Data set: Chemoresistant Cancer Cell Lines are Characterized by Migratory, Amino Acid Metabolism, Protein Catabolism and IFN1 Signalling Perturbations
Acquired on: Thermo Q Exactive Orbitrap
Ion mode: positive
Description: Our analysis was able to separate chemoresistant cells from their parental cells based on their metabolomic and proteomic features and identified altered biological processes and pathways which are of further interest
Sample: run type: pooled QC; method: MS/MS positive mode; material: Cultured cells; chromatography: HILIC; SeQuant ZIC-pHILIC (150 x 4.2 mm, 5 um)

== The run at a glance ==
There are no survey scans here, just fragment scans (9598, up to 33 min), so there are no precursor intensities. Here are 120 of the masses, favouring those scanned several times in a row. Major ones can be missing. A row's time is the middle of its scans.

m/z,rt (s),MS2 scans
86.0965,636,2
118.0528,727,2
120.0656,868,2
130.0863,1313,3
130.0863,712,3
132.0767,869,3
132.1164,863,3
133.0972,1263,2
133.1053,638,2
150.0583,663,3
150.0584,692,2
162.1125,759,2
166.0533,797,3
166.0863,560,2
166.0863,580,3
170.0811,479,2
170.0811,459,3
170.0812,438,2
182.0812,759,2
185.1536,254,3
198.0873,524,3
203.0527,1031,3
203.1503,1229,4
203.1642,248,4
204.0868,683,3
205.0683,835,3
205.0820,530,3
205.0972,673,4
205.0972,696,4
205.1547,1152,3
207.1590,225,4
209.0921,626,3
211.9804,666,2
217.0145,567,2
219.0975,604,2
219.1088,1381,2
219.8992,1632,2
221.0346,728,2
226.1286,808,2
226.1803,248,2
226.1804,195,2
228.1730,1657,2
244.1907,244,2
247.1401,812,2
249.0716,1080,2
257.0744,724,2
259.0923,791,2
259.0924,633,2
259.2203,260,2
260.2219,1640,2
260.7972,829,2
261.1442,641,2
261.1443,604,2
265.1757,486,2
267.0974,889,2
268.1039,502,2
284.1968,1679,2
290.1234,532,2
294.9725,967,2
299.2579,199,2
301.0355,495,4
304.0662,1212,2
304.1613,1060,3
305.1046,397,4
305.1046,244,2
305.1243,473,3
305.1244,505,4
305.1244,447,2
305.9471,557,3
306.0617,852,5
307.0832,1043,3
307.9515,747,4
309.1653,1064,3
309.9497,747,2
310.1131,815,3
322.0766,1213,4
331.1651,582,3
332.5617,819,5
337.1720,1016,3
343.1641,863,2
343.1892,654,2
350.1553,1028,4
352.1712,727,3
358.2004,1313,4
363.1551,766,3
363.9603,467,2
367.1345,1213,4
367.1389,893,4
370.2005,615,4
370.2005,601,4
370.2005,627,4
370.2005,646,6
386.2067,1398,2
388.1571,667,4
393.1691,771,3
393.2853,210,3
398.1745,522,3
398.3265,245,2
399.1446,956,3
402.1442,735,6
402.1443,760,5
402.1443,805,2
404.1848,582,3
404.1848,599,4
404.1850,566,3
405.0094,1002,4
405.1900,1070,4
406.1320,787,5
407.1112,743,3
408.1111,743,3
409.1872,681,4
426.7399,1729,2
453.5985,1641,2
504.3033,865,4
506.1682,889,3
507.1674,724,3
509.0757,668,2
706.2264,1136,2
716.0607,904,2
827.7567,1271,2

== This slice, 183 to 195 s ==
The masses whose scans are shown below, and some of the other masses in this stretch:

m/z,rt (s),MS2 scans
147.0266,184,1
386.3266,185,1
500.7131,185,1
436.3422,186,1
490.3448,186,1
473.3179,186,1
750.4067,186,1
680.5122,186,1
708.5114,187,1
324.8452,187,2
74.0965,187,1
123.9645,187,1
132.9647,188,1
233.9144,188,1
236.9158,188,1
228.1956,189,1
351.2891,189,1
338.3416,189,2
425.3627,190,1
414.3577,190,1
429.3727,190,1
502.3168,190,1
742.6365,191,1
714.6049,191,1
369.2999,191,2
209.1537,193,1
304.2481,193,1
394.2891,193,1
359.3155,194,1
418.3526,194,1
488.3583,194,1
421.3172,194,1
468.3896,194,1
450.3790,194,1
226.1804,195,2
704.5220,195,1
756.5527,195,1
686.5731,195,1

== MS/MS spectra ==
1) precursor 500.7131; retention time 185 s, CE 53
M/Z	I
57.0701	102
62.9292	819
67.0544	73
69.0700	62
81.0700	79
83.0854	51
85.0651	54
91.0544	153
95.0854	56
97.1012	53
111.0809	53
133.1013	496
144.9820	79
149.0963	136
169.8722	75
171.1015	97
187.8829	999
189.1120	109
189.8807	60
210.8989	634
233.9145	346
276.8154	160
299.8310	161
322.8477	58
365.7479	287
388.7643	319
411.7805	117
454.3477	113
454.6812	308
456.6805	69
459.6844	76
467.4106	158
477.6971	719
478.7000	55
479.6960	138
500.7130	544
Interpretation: Likely inorganic or metal-containing ion.

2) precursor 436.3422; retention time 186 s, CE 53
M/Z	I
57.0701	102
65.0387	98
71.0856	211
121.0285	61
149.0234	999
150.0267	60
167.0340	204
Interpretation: Likely formula C26H42O4 ([M+NH4]+, ion C26H46NO4+). Likely class: Benzene and substituted derivatives.
Fragment ions:
- 57.0701 = C4H9+
- 65.0387 = C5H5+
- 71.0856 = C5H11+
- 121.0285 = C7H5O2+
- 149.0234 = C8H5O3+
- 167.0340 = C8H7O4+
Candidates for C26H42O4 [M+NH4]+, with the chance of each:
- 0.11 Dinonyl phthalate, CCCCCCCCCOC(=O)c1ccccc1C(=O)OCCCCCCCCC
- 0.05 Octyl decyl phthalate, CCCCCCCCCCOC(=O)c1ccccc1C(=O)OCCCCCCCC
- 0.04 1-O-heptyl 2-O-undecyl benzene-1,2-dicarboxylate, CCCCCCCCCCCOC(=O)c1ccccc1C(=O)OCCCCCCC
- 0.03 bis(2-ethylheptyl) benzene-1,2-dicarboxylate, CCCCCC(CC)COC(=O)c1ccccc1C(=O)OCC(CC)CCCCC
- 0.77 not listed

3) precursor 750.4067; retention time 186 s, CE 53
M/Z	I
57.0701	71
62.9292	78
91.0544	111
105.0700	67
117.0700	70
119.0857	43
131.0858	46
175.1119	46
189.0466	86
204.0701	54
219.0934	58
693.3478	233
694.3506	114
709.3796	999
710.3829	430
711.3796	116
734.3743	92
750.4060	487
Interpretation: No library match. Formula: undetermined. Small ions: 117.0700 C9H9+, 105.0700 C8H9+, 91.0544 C7H7+, 57.0701 C4H9+.

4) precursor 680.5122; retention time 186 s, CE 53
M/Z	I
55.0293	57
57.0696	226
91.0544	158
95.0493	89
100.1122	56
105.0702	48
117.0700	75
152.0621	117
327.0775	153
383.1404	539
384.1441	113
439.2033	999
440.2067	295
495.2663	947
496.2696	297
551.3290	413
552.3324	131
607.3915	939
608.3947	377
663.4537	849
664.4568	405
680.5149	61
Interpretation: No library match. Formula: undetermined. Small ions: 117.0700 C9H9+, 100.1122 C6H14N+, 95.0493 C6H7O+, 91.0544 C7H7+, 57.0696 C4H9+, 55.0293 C2H3N2+. Possible markers: 91.0544 (benzyl or tropylium). The spectrum may be mixed.

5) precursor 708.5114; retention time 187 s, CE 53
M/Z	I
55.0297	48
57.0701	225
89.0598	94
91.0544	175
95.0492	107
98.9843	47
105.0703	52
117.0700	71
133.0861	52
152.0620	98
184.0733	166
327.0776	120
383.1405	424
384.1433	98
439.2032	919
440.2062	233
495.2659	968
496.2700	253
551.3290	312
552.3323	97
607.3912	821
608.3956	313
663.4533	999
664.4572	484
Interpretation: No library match. Candidate ion formulas, none certain: C44H71NO4P+ 0.14. Losses from the precursor: C2H7N to 663.4533. Small ions: 133.0861 C6H13O3+, 117.0700 C9H9+, 105.0703 C8H9+, 95.0492 C6H7O+, 91.0544 C7H7+, 89.0598 C4H9O2+, 57.0701 C4H9+. Possible markers: 91.0544 (benzyl or tropylium).

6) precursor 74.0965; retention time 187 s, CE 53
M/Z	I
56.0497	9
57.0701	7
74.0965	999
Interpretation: The ion is C4H12N+.

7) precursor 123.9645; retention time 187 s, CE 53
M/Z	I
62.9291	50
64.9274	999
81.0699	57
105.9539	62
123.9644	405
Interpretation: Likely inorganic or metal-containing ion.

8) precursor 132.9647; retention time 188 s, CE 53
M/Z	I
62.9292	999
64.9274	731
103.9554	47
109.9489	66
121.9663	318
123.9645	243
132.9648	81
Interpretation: Likely inorganic or metal-containing ion.

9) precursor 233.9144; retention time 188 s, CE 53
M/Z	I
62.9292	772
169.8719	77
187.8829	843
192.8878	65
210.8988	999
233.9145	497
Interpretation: Likely inorganic or metal-containing ion.

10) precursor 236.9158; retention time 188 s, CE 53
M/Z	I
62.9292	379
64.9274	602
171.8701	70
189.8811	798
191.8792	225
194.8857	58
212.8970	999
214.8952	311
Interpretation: Likely inorganic or metal-containing ion.

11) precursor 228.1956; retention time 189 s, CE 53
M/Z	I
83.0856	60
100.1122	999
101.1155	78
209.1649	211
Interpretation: Ion formula probably C13H26NO2+. The call may need more than this one scan. The spectrum may be mixed.
Fragment ions:
- 83.0856 = C6H11+
- 100.1122 = C6H14N+
Candidates for C13H25NO2 [M+H]+, with the chance of each:
- 0.46 13-aminotridec-8-enoic acid, NCCCCC=CCCCCCCC(=O)O
- 0.54 not listed

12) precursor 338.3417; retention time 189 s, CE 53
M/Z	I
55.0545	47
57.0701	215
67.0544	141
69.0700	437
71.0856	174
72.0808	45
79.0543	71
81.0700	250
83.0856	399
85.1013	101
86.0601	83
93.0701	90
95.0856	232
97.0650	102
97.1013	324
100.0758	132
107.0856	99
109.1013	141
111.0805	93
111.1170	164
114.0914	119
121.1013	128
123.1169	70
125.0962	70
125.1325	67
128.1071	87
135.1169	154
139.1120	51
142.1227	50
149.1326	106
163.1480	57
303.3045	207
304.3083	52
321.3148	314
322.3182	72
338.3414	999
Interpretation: Likely formula C22H43NO ([M+H]+, ion C22H44NO+). Likely class: Fatty Acyls.
Fragment ions:
- 55.0545 = C4H7+
- 57.0701 = C4H9+
- 67.0544 = C5H7+
- 69.0700 = C5H9+
- 71.0856 = C5H11+
- 72.0808 = C4H10N+
- 79.0543 = C6H7+
- 81.0700 = C6H9+
- 83.0856 = C6H11+
- 85.1013 = C6H13+
- 86.0601 = C4H8NO+
- 93.0701 = C7H9+
- 95.0856 = C7H11+
- 97.0650 = C6H9O+
- 97.1013 = C7H13+
- 100.0758 = C5H10NO+
- 107.0856 = C8H11+
- 109.1013 = C8H13+
- 111.0805 = C7H11O+
- 111.1170 = C8H15+
- 114.0914 = C6H12NO+
- 121.1013 = C9H13+
- 123.1169 = C9H15+
- 125.0962 = C8H13O+
- 125.1325 = C9H17+
- 128.1071 = C7H14NO+
- 135.1169 = C10H15+
- 139.1120 = C9H15O+
- 142.1227 = C8H16NO+
- 149.1326 = C11H17+
- 163.1480 = C12H19+
- 303.3045 = C22H39+ (H2O + NH3 lost)
- 321.3148 = C22H41O+ (NH3 lost)
- 338.3414 = C22H44NO+ (precursor)

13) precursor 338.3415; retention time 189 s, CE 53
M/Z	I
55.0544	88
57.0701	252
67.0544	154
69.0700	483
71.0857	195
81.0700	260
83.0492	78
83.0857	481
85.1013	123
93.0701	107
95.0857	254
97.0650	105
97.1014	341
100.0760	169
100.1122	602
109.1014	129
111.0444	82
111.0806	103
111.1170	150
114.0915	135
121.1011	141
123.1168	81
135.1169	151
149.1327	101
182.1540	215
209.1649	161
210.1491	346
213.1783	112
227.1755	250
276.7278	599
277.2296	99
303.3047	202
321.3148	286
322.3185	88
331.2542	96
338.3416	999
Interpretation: Likely the lipid FA 22:1 amide (C22H43NO, [M+H]+).
Fragment ions:
- 55.0544 = C4H7+
- 57.0701 = C4H9+
- 67.0544 = C5H7+
- 69.0700 = C5H9+
- 71.0857 = C5H11+
- 81.0700 = C6H9+
- 83.0492 = C5H7O+
- 83.0857 = C6H11+
- 85.1013 = C6H13+
- 93.0701 = C7H9+
- 95.0857 = C7H11+
- 97.0650 = C6H9O+
- 97.1014 = C7H13+
- 100.0760 = C5H10NO+
- 100.1122 = C6H14N+
- 109.1014 = C8H13+
- 111.0806 = C7H11O+
- 111.1170 = C8H15+
- 114.0915 = C6H12NO+
- 121.1011 = C9H13+
- 123.1168 = C9H15+
- 135.1169 = C10H15+
- 149.1327 = C11H17+
- 182.1540 = C11H20NO+
- 303.3047 = C22H39+ (H2O + NH3 lost)
- 321.3148 = C22H41O+ (NH3 lost)
- 338.3416 = C22H44NO+ (precursor)

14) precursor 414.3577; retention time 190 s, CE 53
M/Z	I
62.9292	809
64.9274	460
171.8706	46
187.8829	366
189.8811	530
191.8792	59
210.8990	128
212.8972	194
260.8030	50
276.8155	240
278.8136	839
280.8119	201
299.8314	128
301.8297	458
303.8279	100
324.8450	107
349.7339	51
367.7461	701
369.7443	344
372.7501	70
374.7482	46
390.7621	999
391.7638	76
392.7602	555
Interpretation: Ion formula probably C24H48NO4+. Some main peaks are unassigned, so the spectrum may be mixed. The spectrum may be mixed.

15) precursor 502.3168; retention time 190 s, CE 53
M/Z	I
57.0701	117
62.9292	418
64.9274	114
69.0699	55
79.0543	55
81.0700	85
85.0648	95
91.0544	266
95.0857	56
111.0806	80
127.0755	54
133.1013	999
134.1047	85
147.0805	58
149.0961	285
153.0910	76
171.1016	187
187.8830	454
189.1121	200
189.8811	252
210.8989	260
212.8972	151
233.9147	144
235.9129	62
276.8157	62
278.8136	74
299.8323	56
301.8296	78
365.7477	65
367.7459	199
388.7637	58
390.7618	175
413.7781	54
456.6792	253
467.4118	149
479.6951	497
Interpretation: Likely CCCc1ccc(C2OC(C(O)CO)C3OC(c4ccc(CCC)cc4)OC(CCC)C3O2)cc1 (C29H40O6, [M+NH4]+). Some main peaks are unassigned, so the spectrum may be mixed. The spectrum may be mixed.

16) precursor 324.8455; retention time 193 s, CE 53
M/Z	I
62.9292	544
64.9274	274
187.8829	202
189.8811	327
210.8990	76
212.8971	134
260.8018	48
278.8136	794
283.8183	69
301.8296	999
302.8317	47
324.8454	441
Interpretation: Likely inorganic or metal-containing ion.

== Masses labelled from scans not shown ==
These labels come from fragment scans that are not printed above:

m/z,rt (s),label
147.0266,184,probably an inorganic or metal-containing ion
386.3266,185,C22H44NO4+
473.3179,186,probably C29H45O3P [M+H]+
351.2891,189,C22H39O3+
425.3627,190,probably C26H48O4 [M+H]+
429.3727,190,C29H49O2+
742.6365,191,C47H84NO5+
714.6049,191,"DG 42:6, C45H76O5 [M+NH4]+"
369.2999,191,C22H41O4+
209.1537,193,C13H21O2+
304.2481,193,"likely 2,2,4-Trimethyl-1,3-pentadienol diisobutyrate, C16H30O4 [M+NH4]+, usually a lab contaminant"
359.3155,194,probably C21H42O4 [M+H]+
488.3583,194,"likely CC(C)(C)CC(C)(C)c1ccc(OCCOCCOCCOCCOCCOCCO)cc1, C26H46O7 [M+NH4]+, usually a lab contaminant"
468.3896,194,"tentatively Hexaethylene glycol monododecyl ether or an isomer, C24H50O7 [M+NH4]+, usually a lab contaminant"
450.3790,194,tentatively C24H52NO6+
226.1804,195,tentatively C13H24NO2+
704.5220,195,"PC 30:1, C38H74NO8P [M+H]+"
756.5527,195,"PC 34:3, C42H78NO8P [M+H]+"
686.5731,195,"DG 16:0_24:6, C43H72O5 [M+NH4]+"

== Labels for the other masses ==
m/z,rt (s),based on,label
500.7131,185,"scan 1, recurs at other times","probably an inorganic or metal-containing ion (perhaps background, or a peak's tail)"
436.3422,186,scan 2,probably C26H42O4 [M+NH4]+
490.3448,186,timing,probably [M+NH4]+ of the molecule that gives 473.3179 (C29H45O3P)
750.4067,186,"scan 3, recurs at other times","unknown (perhaps background, or a peak's tail)"
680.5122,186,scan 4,unknown
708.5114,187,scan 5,unknown
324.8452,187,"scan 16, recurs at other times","probably an inorganic or metal-containing ion (perhaps background, or a peak's tail)"
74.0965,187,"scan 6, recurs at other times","probably C4H12N+ (perhaps background, or a peak's tail)"
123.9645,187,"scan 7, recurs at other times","probably an inorganic or metal-containing ion (perhaps background, or a peak's tail)"
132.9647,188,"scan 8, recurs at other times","probably an inorganic or metal-containing ion (perhaps background, or a peak's tail)"
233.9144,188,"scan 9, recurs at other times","probably an inorganic or metal-containing ion (perhaps background, or a peak's tail)"
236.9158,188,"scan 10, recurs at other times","probably an inorganic or metal-containing ion (perhaps background, or a peak's tail)"
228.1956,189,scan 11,tentatively C13H26NO2+ (the spectrum may be mixed)
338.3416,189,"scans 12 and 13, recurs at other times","likely FA 22:1 amide, C22H43NO [M+H]+, usually a lab contaminant (perhaps background, or a peak's tail)"
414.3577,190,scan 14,tentatively C24H48NO4+ (the spectrum may be mixed)
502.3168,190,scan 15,"likely CCCc1ccc(C2OC(C(O)CO)C3OC(c4ccc(CCC)cc4)OC(CCC)C3O2)cc1, C29H40O6 [M+NH4]+ (the spectrum may be mixed)"
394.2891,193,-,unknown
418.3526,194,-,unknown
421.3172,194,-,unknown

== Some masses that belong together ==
- At 186 s, 2 masses probably come from one molecule, C29H45O3P: 473.3179 [M+H]+ and 490.3448 [M+NH4]+.